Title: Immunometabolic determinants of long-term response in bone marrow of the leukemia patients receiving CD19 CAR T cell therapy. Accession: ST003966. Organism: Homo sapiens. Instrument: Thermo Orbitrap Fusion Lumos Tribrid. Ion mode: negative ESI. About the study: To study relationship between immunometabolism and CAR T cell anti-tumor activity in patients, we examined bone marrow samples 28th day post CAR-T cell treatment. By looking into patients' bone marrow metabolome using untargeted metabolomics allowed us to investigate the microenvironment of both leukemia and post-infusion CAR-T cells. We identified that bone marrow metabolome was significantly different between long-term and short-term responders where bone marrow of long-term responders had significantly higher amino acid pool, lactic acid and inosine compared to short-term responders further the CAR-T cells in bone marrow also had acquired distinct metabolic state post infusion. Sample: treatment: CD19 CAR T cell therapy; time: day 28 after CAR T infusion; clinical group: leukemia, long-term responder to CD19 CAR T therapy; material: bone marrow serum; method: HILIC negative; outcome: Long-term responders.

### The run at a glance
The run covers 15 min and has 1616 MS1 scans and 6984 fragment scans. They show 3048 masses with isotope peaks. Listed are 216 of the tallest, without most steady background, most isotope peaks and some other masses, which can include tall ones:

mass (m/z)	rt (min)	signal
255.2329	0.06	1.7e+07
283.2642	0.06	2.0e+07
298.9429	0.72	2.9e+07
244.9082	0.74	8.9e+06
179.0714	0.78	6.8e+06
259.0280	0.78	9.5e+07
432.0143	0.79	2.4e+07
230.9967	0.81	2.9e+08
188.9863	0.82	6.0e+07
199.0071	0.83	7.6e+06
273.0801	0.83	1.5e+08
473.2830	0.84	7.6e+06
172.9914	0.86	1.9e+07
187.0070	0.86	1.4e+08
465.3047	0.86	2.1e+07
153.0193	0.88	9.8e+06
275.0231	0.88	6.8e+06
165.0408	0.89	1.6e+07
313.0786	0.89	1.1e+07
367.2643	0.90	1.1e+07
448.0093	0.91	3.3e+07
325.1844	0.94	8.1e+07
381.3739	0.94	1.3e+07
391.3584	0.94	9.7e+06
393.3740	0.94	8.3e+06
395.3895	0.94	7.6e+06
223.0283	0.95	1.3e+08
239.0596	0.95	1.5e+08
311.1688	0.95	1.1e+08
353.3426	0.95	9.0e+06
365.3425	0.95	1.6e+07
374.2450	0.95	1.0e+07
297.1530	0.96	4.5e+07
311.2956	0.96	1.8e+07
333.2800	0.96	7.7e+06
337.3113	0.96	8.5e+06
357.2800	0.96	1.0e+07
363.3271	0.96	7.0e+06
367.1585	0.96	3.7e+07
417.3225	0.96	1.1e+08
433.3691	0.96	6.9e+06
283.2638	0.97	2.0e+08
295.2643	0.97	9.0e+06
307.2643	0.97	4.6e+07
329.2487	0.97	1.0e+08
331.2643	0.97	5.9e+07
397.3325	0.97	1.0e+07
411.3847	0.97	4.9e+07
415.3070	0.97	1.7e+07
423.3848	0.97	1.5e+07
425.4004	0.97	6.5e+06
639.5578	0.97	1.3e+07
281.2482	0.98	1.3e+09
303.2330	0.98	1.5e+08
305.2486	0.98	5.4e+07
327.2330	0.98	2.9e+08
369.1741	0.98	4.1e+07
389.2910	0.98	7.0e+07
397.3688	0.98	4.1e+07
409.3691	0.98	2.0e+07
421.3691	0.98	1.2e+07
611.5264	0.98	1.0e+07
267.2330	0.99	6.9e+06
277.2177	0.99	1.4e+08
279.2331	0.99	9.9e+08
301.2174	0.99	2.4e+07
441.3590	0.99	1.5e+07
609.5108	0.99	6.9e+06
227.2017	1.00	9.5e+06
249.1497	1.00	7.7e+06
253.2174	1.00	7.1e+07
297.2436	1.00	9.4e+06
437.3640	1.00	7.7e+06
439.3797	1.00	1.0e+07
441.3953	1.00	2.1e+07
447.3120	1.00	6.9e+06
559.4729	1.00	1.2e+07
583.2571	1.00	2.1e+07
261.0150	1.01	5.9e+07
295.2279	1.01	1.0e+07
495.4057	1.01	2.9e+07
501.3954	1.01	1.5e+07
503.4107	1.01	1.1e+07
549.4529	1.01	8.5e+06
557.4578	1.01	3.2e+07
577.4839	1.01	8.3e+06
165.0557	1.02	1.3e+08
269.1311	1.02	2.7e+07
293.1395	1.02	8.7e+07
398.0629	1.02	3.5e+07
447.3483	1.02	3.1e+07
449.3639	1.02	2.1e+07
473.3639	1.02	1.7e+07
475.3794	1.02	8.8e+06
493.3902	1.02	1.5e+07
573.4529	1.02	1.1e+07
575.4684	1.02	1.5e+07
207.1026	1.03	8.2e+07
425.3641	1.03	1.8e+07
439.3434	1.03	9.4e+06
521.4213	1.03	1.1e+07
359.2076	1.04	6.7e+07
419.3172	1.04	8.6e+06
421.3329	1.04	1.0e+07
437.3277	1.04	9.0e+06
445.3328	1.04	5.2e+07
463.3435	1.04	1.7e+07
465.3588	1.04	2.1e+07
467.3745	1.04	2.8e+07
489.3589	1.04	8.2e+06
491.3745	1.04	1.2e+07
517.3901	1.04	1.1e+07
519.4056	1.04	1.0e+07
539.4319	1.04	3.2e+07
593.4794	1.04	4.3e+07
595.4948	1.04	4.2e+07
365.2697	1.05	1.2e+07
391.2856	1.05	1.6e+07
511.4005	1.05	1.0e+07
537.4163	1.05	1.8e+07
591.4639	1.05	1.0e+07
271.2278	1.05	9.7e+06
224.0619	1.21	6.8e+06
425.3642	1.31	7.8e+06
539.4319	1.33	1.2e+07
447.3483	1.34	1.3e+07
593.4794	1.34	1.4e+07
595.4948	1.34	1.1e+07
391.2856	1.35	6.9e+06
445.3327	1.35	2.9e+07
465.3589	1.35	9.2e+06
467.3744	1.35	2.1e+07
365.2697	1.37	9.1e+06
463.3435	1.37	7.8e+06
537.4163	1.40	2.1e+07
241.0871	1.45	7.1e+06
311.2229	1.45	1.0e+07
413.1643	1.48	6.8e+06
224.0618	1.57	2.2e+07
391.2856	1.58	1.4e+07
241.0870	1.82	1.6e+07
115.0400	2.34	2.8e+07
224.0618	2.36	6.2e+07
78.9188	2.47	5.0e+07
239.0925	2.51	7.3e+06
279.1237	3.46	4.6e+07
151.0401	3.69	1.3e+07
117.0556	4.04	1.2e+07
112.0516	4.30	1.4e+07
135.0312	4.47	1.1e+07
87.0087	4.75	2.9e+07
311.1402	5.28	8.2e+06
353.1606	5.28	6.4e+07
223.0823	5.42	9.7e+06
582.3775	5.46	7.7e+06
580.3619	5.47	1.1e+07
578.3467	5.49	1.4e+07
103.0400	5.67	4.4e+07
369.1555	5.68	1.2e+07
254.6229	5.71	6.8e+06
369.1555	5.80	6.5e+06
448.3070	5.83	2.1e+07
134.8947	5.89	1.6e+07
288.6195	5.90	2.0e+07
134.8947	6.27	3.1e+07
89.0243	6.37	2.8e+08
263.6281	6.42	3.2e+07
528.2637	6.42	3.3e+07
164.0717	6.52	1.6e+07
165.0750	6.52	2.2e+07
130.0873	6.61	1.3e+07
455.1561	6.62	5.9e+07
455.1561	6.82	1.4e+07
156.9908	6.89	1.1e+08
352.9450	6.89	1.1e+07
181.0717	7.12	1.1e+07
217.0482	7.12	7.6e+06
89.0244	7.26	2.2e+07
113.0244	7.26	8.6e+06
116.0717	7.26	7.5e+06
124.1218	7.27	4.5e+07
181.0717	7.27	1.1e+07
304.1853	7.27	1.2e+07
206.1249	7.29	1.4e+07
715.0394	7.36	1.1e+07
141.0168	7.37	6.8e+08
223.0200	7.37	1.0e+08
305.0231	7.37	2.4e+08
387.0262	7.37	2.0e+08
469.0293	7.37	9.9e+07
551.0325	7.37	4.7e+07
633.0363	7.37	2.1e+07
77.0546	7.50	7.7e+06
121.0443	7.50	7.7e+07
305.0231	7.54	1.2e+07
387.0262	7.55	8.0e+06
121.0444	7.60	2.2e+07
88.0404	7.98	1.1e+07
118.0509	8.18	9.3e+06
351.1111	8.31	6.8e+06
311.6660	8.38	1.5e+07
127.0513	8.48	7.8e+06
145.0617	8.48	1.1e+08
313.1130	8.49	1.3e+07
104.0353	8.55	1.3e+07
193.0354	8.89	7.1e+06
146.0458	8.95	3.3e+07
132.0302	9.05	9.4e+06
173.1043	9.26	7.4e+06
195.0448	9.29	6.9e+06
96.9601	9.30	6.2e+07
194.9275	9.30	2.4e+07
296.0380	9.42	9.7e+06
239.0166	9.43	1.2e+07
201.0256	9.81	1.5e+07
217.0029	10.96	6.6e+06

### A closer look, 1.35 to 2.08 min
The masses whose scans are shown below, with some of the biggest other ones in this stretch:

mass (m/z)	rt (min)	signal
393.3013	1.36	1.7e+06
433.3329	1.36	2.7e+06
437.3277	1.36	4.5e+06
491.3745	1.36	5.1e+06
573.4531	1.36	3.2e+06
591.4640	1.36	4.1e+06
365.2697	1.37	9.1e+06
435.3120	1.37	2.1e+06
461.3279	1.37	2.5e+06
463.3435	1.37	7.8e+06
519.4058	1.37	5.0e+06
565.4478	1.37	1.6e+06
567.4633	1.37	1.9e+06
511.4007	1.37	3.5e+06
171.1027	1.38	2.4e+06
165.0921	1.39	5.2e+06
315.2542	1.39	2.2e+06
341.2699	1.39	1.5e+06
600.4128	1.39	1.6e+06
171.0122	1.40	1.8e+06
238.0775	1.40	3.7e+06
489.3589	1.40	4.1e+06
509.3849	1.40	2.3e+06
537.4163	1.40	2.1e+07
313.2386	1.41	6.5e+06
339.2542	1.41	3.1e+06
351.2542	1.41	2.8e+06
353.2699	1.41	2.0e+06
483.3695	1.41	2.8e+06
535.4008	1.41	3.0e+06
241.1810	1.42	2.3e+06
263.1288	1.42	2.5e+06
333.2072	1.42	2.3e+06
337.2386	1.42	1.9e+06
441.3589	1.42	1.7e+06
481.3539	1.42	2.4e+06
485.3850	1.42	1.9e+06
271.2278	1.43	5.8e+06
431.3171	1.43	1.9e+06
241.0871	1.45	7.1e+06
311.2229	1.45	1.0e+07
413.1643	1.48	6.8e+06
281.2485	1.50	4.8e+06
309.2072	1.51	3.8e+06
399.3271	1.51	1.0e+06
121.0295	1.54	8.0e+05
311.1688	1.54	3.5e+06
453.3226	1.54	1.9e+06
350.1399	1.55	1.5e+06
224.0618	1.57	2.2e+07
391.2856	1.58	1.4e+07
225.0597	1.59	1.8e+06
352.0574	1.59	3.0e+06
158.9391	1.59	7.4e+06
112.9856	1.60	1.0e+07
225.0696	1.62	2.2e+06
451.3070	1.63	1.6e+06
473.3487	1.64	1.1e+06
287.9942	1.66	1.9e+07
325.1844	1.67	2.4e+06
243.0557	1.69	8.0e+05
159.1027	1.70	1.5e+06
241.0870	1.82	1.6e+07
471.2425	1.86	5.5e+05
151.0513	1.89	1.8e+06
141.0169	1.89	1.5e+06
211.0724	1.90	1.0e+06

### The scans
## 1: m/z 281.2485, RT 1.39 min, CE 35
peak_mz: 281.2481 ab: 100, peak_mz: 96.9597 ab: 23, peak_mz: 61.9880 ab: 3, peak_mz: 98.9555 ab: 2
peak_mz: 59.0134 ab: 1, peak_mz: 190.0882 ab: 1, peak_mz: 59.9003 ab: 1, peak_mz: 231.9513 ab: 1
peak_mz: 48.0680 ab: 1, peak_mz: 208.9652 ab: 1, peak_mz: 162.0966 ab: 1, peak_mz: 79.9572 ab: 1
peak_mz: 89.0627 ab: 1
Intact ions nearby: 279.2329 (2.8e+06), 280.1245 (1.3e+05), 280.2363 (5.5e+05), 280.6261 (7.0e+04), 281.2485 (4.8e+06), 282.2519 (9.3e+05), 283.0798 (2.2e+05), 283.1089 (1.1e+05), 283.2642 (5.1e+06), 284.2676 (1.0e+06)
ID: Best ion formula, uncertain: C18H33O2-.

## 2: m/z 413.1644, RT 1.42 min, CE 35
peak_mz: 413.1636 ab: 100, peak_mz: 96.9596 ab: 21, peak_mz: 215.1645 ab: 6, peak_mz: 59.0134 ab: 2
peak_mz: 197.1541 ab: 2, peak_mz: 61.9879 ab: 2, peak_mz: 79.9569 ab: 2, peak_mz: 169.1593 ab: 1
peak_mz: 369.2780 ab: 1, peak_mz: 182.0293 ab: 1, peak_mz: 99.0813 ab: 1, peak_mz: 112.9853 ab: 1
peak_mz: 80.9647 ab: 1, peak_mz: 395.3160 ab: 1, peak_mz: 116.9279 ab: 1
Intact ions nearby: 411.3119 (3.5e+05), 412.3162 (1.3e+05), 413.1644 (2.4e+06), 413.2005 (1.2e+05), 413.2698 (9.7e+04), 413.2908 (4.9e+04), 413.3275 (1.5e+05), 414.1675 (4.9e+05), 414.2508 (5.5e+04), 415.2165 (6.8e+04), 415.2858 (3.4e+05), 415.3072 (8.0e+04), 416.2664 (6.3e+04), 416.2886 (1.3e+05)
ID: Best ion formula, uncertain: C20H29O7S-. This ion alone may not settle the call. Estimated probability 0.87.
Peak formulas, by exact mass:
- 59.0134 C2H3O2-
- 96.9596 HO4S-
- 169.1593 C11H21O-
- 197.1541 C12H21O2-
- 215.1645 C12H23O3-
- 413.1636 precursor

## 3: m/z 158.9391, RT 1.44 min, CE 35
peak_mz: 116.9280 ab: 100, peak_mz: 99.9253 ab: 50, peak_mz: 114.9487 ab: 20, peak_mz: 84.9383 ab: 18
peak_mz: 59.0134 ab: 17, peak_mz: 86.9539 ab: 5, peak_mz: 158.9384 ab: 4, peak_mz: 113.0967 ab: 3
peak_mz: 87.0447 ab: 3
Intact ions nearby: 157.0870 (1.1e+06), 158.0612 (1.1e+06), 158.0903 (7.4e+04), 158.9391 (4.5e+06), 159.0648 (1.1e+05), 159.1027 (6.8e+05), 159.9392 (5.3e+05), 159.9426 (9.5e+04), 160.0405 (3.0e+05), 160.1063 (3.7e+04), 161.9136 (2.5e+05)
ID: Likely inorganic or metal-containing ion. Estimated probability 0.80.

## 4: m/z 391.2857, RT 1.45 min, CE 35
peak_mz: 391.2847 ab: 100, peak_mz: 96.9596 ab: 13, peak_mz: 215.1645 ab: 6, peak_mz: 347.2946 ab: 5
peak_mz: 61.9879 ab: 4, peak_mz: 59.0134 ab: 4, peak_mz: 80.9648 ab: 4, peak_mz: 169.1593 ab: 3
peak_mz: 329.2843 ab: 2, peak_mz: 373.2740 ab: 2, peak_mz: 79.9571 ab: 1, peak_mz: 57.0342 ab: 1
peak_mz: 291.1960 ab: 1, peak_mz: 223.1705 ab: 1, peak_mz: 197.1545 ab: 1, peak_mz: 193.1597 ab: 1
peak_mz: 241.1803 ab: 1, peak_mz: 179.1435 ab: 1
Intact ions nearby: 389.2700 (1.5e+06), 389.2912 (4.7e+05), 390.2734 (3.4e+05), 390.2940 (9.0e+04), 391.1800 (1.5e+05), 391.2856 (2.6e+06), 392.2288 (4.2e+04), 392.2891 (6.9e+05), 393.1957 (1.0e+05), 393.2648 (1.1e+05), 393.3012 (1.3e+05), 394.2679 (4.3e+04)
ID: Composition C24H39O4-; not identified further. This scan alone may not settle the call. Estimated probability 0.96.
Peak formulas, by exact mass:
- 57.0342 C3H5O-
- 59.0134 C2H3O2-
- 169.1593 C11H21O-
- 179.1435 C12H19O-
- 193.1597 C13H21O-
- 197.1545 C12H21O2-
- 215.1645 C12H23O3-
- 241.1803 C14H25O3-
- 291.1960 C18H27O3-
- 329.2843 C23H37O-
- 347.2946 C23H39O2-
- 373.2740 C24H37O3-
- 391.2847 precursor

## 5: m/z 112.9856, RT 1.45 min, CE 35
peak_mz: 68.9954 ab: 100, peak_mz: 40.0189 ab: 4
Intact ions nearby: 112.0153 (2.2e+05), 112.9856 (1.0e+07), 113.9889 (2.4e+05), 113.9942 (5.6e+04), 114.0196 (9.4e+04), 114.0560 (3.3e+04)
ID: Tentatively Trifluoroacetic acid, O=C(O)C(F)(F)F or a related isomer (C2HF3O2, [M-H]-). Estimated probability 0.52.
Peak formulas, by exact mass:
- 68.9954 CF3-
Ranked candidates for C2HF3O2 [M-H]-:
- Trifluoroacetic acid, O=C(O)C(F)(F)F 49%
- other 51%

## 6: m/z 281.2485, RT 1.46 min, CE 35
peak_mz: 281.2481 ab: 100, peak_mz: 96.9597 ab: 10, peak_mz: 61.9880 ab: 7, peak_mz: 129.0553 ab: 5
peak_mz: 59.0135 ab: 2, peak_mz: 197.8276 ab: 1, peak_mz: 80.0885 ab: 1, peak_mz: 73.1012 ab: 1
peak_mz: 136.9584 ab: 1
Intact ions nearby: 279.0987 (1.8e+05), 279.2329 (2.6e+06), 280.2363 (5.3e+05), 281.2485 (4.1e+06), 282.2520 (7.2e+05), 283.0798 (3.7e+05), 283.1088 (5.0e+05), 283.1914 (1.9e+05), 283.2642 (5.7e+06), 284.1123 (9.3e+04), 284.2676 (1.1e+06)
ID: Best ion formula, uncertain: C18H33O2-. This scan alone may not settle the call.

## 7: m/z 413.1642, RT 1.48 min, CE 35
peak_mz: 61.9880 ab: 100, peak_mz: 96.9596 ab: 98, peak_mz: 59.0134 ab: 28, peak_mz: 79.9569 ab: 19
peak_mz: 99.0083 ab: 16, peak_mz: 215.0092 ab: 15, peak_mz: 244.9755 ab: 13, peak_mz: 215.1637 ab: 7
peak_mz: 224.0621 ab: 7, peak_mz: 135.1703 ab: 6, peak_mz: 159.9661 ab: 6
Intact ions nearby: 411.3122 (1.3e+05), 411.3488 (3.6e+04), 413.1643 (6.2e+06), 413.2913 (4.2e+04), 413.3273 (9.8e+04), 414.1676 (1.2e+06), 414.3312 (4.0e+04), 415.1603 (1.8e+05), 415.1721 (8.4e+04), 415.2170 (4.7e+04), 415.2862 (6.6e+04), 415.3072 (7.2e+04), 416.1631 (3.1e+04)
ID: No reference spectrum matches. Formula: undetermined. By mass alone: 99.0083 C4H3O3-, 59.0134 C2H3O2-.

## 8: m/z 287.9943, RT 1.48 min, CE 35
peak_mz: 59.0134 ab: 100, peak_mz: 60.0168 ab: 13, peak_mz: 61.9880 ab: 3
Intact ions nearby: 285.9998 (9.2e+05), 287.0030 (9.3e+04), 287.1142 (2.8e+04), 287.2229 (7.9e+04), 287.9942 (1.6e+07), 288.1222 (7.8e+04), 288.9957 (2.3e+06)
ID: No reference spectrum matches. Ranked ion formulas (unconfirmed): C8H8N3O5P2- 0.27. By mass alone: 59.0134 C2H3O2-.

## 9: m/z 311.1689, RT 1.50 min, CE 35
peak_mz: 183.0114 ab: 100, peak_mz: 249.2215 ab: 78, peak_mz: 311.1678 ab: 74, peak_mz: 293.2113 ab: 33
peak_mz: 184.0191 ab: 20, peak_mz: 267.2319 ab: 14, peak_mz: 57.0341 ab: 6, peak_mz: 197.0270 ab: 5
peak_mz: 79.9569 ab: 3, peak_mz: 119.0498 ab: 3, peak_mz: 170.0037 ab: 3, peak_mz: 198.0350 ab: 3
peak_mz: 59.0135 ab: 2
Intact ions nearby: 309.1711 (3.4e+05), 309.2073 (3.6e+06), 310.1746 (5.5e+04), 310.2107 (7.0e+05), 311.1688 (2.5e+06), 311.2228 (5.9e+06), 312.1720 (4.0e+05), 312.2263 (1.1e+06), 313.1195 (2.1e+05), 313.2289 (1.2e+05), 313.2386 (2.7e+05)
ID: C17H27O3S-; most likely C17H28O3S as [M-H]-. No structure assigned. The spectrum may be mixed.

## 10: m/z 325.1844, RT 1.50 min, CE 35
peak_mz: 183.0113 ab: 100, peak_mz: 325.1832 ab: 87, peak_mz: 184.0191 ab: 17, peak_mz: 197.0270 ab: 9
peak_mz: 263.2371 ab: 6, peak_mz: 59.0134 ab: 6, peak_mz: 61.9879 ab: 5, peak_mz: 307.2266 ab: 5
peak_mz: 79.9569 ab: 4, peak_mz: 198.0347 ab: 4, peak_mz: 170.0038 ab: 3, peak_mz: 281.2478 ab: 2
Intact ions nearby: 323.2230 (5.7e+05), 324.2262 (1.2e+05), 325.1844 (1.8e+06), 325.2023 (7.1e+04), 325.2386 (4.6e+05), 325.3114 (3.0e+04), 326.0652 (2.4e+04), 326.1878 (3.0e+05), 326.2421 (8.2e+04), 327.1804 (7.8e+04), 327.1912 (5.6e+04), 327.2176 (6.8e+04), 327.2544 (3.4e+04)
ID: Tentatively 4-dodecan-6-ylbenzenesulfonic acid, CCCCCCC(CCCCC)c1ccc(S(=O)(=O)O)cc1 or a related isomer (C18H30O3S, [M-H]-). Estimated probability 0.52.
Peak formulas, by exact mass:
- 59.0134 C2H3O2-
- 183.0113 C8H7O3S-
- 184.0191 C8H8O3S-•
- 197.0270 C9H9O3S-
- 325.1832 precursor

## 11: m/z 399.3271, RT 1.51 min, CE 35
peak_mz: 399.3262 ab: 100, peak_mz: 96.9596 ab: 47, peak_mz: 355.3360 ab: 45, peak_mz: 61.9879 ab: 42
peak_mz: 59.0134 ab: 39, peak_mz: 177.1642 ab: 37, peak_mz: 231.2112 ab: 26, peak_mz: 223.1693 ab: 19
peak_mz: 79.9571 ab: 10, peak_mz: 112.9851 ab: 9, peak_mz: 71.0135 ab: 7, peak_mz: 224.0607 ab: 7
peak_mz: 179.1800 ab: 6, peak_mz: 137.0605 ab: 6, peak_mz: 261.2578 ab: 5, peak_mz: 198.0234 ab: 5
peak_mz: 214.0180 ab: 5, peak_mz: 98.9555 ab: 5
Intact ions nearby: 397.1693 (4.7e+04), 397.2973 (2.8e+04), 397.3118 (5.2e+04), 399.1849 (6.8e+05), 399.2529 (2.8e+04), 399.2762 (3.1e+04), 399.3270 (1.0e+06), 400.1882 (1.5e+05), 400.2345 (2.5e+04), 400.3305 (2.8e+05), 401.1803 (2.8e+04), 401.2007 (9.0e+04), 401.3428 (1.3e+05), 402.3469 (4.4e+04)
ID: Best ion formula, uncertain: C27H43O2-. Estimated probability 0.53.
Peak formulas, by exact mass:
- 59.0134 C2H3O2-
- 71.0135 C3H3O2-
- 137.0605 C8H9O2-
- 177.1642 C13H21-
- 179.1800 C13H23-
- 223.1693 C14H23O2-
- 231.2112 C17H27-
- 261.2578 C19H33-
- 355.3360 C26H43-
- 399.3262 precursor

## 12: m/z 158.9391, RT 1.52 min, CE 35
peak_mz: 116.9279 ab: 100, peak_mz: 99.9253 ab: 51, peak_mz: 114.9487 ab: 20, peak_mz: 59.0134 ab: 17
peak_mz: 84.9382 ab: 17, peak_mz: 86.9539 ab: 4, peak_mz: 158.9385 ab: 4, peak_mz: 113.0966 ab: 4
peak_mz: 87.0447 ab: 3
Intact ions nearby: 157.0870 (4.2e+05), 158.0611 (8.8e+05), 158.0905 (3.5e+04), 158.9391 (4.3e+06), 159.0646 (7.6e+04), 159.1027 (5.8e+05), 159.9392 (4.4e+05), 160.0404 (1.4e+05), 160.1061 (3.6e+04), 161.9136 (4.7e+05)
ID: Likely inorganic or metal-containing ion. Estimated probability 0.80.

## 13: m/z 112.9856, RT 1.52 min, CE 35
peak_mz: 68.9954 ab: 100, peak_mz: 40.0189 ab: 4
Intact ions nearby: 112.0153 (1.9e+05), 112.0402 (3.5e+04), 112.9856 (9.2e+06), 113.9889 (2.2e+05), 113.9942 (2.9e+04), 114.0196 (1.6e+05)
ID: Tentatively Trifluoroacetic acid, O=C(O)C(F)(F)F or a related isomer (C2HF3O2, [M-H]-). Estimated probability 0.52.
Peak formulas, by exact mass:
- 68.9954 CF3-
Ranked candidates for C2HF3O2 [M-H]-:
- Trifluoroacetic acid, O=C(O)C(F)(F)F 49%
- other 51%

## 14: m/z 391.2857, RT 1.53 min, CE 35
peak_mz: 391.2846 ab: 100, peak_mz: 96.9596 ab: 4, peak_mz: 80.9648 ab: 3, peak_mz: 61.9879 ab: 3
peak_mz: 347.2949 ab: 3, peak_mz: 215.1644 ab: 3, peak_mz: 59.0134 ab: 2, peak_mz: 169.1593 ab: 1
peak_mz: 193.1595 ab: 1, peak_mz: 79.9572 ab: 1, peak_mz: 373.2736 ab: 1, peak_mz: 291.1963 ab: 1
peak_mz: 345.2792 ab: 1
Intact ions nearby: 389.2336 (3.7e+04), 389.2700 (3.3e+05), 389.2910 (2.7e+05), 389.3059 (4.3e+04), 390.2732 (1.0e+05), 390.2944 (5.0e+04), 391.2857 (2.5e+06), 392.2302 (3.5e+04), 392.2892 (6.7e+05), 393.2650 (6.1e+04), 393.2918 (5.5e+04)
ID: Composition C24H39O4-; not identified further.

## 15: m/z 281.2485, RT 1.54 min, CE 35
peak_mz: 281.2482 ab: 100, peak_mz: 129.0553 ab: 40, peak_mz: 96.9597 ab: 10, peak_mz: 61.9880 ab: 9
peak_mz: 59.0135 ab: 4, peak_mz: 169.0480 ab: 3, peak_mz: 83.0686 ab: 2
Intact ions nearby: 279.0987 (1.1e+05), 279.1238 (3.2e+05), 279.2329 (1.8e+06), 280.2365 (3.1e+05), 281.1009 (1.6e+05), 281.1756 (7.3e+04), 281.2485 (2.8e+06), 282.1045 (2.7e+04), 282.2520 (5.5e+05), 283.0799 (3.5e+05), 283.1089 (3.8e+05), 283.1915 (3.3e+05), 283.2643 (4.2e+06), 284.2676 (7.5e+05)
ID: Best ion formula, uncertain: C18H33O2-. This scan alone may not settle the call.

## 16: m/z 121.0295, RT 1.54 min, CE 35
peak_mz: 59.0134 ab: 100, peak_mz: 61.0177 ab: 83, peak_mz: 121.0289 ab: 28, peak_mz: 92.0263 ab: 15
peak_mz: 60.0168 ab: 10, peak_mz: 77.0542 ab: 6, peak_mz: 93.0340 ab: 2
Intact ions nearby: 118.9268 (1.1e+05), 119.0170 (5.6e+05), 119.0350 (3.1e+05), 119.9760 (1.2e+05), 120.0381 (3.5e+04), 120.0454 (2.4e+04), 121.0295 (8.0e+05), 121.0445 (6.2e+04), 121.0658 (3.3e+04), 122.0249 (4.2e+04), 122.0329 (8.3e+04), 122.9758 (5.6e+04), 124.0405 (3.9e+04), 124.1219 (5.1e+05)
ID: C7H5O2-; most likely C7H6O2 as [M-H]-. No structure assigned.

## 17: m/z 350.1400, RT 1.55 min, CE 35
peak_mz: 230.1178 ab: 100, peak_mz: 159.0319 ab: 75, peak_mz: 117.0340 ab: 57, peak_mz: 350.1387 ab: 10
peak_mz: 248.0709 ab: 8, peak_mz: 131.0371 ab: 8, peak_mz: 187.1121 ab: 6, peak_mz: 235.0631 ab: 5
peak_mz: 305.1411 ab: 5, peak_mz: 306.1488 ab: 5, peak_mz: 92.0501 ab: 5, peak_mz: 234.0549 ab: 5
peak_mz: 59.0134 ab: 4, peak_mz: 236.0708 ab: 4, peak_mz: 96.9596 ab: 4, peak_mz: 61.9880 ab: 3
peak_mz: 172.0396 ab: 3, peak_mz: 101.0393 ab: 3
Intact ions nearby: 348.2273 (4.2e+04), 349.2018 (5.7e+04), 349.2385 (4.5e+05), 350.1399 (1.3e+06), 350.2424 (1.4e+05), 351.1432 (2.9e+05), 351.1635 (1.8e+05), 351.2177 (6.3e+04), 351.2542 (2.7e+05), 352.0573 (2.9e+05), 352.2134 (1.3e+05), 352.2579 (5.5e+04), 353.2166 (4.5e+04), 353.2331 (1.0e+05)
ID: Best ion formula, uncertain: C21H20NO4-. Estimated probability 0.84.
Peak formulas, by exact mass:
- 59.0134 C2H3O2-
- 92.0501 C6H6N-
- 117.0340 C8H5O-
- 159.0319 C9H5NO2-•
- 187.1121 C13H15O-
- 230.1178 C14H16NO2-
- 234.0549 C15H8NO2-
- 236.0708 C15H10NO2-
- 248.0709 C16H10NO2-
- 306.1488 C20H20NO2-
- 350.1387 precursor

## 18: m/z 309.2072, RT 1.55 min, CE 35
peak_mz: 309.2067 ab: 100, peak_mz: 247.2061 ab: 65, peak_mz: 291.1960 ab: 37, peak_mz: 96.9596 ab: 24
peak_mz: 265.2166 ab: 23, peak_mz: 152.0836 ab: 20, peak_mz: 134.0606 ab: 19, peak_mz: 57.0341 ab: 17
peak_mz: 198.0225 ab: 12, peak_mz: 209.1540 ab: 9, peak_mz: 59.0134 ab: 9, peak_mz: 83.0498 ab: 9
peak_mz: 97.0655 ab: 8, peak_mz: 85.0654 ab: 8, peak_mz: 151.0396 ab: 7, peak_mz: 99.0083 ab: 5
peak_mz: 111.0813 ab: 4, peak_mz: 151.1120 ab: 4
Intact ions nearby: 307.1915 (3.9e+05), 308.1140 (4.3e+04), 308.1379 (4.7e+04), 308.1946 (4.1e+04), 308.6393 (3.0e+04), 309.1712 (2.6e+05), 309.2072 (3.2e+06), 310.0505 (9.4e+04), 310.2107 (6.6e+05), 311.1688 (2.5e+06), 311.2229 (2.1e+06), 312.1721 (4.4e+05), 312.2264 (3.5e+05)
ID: C18H29O4-; most likely C18H30O4 as [M-H]-. No structure assigned. Estimated probability 0.97.
Peak formulas, by exact mass:
- 57.0341 C3H5O-
- 59.0134 C2H3O2-
- 83.0498 C5H7O-
- 85.0654 C5H9O-
- 97.0655 C6H9O-
- 99.0083 C4H3O3-
- 111.0813 C7H11O-
- 151.0396 C8H7O3-
- 151.1120 C10H15O-
- 152.0836 C9H12O2-•
- 209.1540 C13H21O2-
- 247.2061 C17H27O-
- 265.2166 C17H29O2-
- 291.1960 C18H27O3-
- 309.2067 precursor

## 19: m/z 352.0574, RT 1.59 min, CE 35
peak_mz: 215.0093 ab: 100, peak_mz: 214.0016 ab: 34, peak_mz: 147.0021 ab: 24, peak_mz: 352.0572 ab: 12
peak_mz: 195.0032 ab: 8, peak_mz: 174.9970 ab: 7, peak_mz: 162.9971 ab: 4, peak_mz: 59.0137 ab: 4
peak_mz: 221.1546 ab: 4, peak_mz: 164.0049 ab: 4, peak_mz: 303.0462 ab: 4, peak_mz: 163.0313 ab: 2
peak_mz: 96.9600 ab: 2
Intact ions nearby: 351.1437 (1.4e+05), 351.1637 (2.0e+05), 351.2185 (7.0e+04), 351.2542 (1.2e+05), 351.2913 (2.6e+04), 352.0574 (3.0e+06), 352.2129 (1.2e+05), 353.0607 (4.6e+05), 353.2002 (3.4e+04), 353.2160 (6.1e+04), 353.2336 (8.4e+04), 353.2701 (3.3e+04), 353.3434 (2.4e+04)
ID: Likely 4'-O-Demethyl pantoprazole sulfide, COc1c(CSc2nc3ccc(OC(F)F)cc3[nH]2)[nH]ccc1=O or a close isomer (C15H13F2N3O3S, [M-H]-). Estimated probability 0.83.
Peak formulas, by exact mass:
- 214.0016 C8H4F2N2OS-•
- 215.0093 C8H5F2N2OS-
- 352.0572 precursor
Ranked candidates for C15H13F2N3O3S [M-H]-:
- 4'-O-Demethyl pantoprazole sulfide, COc1c(CSc2nc3ccc(OC(F)F)cc3[nH]2)[nH]ccc1=O 28%
- COc1c[nH]c(CSc2nc3ccc(OC(F)F)cc3[nH]2)cc1=O (in silico) 6%
- COc1ccnc(CSc2nc3ccc(OC(F)F)cc3[nH]2)c1O (in silico) 3%
- other 63%

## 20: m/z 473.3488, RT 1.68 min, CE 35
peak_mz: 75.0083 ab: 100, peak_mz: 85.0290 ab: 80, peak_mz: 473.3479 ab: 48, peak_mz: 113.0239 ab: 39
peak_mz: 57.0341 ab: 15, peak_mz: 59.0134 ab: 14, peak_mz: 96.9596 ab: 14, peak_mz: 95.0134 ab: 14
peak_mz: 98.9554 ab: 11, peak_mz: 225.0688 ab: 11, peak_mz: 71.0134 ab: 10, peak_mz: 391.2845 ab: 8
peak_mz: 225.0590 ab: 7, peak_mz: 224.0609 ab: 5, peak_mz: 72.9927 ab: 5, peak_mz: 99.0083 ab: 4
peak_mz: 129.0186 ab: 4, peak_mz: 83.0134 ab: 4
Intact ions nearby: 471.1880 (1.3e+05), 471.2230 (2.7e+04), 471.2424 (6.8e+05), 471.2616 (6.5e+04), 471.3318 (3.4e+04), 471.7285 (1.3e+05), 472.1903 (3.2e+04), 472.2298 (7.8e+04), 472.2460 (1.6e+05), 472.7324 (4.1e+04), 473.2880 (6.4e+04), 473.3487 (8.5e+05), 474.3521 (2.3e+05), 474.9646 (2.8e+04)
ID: C26H49O7-; most likely C26H50O7 as [M-H]-. No structure assigned. Estimated probability 0.97.
Peak formulas, by exact mass:
- 57.0341 C3H5O-
- 59.0134 C2H3O2-
- 71.0134 C3H3O2-
- 72.9927 C2HO3-
- 75.0083 C2H3O3-
- 85.0290 C4H5O2-
- 95.0134 C5H3O2-
- 99.0083 C4H3O3-
- 113.0239 C5H5O3-
- 391.2845 C24H39O4-
- 473.3479 precursor

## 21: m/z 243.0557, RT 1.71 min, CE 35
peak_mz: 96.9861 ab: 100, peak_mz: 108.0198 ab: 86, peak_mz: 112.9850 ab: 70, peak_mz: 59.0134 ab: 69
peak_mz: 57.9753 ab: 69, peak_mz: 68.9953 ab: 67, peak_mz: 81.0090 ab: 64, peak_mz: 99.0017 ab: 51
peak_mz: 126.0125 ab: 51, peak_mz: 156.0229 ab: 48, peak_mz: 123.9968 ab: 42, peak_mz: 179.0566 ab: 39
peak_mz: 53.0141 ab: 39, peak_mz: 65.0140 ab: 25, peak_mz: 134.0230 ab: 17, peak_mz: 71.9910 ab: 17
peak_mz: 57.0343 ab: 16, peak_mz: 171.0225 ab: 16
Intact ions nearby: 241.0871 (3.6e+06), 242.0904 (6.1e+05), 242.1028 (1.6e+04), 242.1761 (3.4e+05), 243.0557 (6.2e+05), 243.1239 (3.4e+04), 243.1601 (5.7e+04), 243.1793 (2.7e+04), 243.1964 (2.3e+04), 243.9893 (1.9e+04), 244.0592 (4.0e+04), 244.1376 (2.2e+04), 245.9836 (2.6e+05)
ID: C8H11N4O3S-; most likely C8H12N4O3S as [M-H]-. No structure assigned. Estimated probability 0.93.
Peak formulas, by exact mass:
- 53.0141 C2HN2-
- 57.0343 C3H5O-
- 57.9753 CNS-
- 59.0134 C2H3O2-
- 65.0140 C3HN2-
- 71.9910 C2H2NS-
- 81.0090 C3HN2O-
- 96.9861 C3HN2S-
- 99.0017 C3H3N2S-
- 108.0198 C4H2N3O-
- 123.9968 C4H2N3S-
- 126.0125 C4H4N3S-
- 156.0229 C5H6N3OS-
- 171.0225 C6H7N2O2S-
- 179.0566 C7H7N4O2-

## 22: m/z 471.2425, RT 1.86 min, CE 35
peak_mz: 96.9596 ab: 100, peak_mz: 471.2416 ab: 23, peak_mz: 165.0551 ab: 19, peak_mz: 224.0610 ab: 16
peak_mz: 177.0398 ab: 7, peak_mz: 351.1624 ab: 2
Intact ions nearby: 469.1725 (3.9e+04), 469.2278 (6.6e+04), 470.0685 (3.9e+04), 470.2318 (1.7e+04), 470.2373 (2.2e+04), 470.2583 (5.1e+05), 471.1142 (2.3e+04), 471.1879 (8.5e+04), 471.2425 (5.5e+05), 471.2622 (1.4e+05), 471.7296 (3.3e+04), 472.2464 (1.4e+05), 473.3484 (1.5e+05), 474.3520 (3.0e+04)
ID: C24H39O7S-; most likely C24H40O7S as [M-H]-. No structure assigned. Estimated probability 0.95.
Peak formulas, by exact mass:
- 96.9596 HO4S-
- 165.0551 C9H9O3-
- 177.0398 C6H9O6-
- 471.2416 precursor
Ranked candidates for C24H40O7S [M-H]-:
- deoxycholic acid 12-sulfate, CC(CCC(=O)O)C1CCC2C3CCC4CC(O)CCC4(C)C3CC(OS(=O)(=O)O)C12C 7%
- 3-Ketopetromyzonol sulfate, CC(CCCOS(=O)(=O)O)C1CCC2C3C(O)CC4CC(=O)CCC4(C)C3CC(O)C12C 7%
- Ursodeoxycholic acid 3-sulfate, CC(CCC(=O)O)C1CCC2C3C(O)CC4CC(OS(=O)(=O)O)CCC4(C)C3CCC12C 6%
- Chenodeoxycholic acid sulfate, CC(CCC(=O)O)C1CCC2C3C(OS(=O)(=O)O)CC4CC(O)CCC4(C)C3CCC12C 5%
- other 75%

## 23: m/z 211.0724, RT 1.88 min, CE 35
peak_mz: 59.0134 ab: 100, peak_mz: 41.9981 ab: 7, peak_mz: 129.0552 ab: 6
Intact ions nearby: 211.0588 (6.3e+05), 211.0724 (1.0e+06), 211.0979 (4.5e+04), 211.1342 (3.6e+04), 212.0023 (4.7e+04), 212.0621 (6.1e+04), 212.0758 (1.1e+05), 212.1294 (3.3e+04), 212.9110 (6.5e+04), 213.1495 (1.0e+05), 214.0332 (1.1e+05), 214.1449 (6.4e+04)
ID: C9H11N2O4-; most likely C9H12N2O4 as [M-H]-. No structure assigned. Estimated probability 0.93.
Peak formulas, by exact mass:
- 41.9981 CNO-
- 59.0134 C2H3O2-
- 129.0552 C6H9O3-
Ranked candidates for C9H12N2O4 [M-H]-:
- 2-(6-methyl-2,4-dioxo-1H-pyrimidin-5-yl)ethyl acetate, CC(=O)OCCc1c(C)[nH]c(=O)[nH]c1=O 15%
- other 85%

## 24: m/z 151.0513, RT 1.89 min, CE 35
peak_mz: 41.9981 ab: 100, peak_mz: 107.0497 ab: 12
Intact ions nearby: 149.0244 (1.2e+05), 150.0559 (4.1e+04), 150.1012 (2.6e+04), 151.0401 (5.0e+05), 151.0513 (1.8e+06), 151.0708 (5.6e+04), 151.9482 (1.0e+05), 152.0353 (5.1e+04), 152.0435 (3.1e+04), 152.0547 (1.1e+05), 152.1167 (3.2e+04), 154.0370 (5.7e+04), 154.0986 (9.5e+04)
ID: C7H7N2O2-; most likely C7H8N2O2 as [M-H]-. No structure assigned. Estimated probability 0.96.
Peak formulas, by exact mass:
- 41.9981 CNO-

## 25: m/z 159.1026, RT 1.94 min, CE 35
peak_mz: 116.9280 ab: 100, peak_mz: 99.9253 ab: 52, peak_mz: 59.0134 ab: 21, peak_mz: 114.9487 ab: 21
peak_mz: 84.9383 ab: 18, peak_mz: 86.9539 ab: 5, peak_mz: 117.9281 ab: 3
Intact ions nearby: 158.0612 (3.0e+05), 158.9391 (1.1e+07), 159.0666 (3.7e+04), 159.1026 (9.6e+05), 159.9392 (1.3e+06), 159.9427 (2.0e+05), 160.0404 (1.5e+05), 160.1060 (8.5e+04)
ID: Composition C8H15O3-; not identified further. Much of the strong signal is not assigned to this ion. The spectrum may be mixed.

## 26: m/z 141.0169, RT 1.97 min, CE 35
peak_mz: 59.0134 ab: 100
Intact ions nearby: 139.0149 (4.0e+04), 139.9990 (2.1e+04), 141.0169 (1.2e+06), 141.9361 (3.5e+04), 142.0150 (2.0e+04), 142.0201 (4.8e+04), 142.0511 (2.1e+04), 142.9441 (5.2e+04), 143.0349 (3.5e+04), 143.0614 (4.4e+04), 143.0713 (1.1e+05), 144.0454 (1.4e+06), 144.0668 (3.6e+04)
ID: Best ion formula, uncertain: C4H6NaO4-. This ion alone may not settle the call. Estimated probability 0.81.
Peak formulas, by exact mass:
- 59.0134 C2H3O2-

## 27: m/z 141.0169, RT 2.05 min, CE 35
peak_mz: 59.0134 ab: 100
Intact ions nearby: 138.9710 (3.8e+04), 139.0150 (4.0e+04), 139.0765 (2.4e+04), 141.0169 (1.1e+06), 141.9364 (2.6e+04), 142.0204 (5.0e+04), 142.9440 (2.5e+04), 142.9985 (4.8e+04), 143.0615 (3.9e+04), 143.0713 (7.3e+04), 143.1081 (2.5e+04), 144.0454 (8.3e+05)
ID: Composition C4H6NaO4-; not identified further. This ion alone may not settle the call. Estimated probability 0.97.
Peak formulas, by exact mass:
- 59.0134 C2H3O2-

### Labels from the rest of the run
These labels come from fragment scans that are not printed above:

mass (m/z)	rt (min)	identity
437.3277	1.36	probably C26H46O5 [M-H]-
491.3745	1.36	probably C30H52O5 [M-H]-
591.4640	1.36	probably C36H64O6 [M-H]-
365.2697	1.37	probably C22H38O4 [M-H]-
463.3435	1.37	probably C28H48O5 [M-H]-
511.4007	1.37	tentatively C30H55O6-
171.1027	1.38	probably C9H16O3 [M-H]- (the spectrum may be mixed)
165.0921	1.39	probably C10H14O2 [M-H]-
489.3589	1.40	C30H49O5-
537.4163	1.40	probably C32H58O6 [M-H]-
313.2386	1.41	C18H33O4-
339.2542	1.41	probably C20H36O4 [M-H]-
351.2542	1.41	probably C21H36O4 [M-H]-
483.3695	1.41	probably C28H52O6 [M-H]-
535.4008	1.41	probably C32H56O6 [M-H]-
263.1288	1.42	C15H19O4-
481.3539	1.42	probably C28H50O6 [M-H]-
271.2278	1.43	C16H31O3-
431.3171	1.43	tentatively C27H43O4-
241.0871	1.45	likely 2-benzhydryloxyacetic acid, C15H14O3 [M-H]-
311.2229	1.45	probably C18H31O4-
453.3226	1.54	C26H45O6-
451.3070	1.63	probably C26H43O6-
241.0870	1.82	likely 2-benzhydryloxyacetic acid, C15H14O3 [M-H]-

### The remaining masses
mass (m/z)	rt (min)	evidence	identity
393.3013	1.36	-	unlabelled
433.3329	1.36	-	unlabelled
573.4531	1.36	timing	probably [M-H-H2O]- of the molecule that gives 591.4640 (C36H64O6)
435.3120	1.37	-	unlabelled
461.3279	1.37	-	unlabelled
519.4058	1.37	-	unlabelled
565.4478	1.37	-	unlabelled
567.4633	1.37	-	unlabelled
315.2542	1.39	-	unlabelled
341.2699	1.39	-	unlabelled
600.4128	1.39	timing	probably [M+NO3]- of the molecule that gives 537.4163 (C32H58O6)
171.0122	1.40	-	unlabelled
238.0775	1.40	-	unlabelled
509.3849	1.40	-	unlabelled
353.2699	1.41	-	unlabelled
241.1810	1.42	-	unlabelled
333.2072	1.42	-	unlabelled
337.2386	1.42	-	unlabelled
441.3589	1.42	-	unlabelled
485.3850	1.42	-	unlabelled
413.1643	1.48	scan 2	tentatively C20H29O7S-
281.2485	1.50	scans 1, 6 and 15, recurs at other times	tentatively C18H33O2- (perhaps background, or a peak's tail)
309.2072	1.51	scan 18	probably C18H30O4 [M-H]-
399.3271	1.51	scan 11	tentatively C27H43O2-
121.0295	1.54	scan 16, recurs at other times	probably C7H6O2 [M-H]- (perhaps background, or a peak's tail)
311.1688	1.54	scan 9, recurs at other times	probably C17H28O3S [M-H]- (the spectrum may be mixed) (perhaps background, or a peak's tail)
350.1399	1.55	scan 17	tentatively C21H20NO4-
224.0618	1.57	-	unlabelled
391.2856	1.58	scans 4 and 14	probably C24H39O4-
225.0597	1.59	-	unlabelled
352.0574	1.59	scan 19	likely 4'-O-Demethyl pantoprazole sulfide or an isomer, C15H13F2N3O3S [M-H]-
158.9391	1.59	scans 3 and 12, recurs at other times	probably an inorganic or metal-containing ion (perhaps background, or a peak's tail)
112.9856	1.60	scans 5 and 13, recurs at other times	tentatively Trifluoroacetic acid or an isomer, C2HF3O2 [M-H]-, usually a lab contaminant (perhaps background, or a peak's tail)
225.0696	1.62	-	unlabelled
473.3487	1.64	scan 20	probably C26H50O7 [M-H]-
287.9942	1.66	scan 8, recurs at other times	unlabelled (perhaps background, or a peak's tail)
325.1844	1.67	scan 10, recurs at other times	tentatively 4-dodecan-6-ylbenzenesulfonic acid or an isomer, C18H30O3S [M-H]-, usually a lab contaminant (perhaps background, or a peak's tail)
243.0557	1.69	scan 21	probably C8H12N4O3S [M-H]-
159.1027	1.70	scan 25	probably C8H15O3- (the spectrum may be mixed)
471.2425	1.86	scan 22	probably C24H40O7S [M-H]-
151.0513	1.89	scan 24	probably C7H8N2O2 [M-H]-
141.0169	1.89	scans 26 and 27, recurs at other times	tentatively C4H6NaO4- (perhaps background, or a peak's tail)
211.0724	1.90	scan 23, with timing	probably [M+CH3COO]- of the molecule that gives 151.0513 (C7H8N2O2)

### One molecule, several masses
- At 1.36 min, 2 masses probably come from one molecule, C36H64O6: 591.4640 [M-H]- and 573.4531 [M-H-H2O]-.
- At 1.40 min, 2 masses probably come from one molecule, C32H58O6: 537.4163 [M-H]- and 600.4128 [M+NO3]-.
- At 1.89 min, 2 masses probably come from one molecule, C7H8N2O2: 151.0513 [M-H]- and 211.0724 [M+CH3COO]-.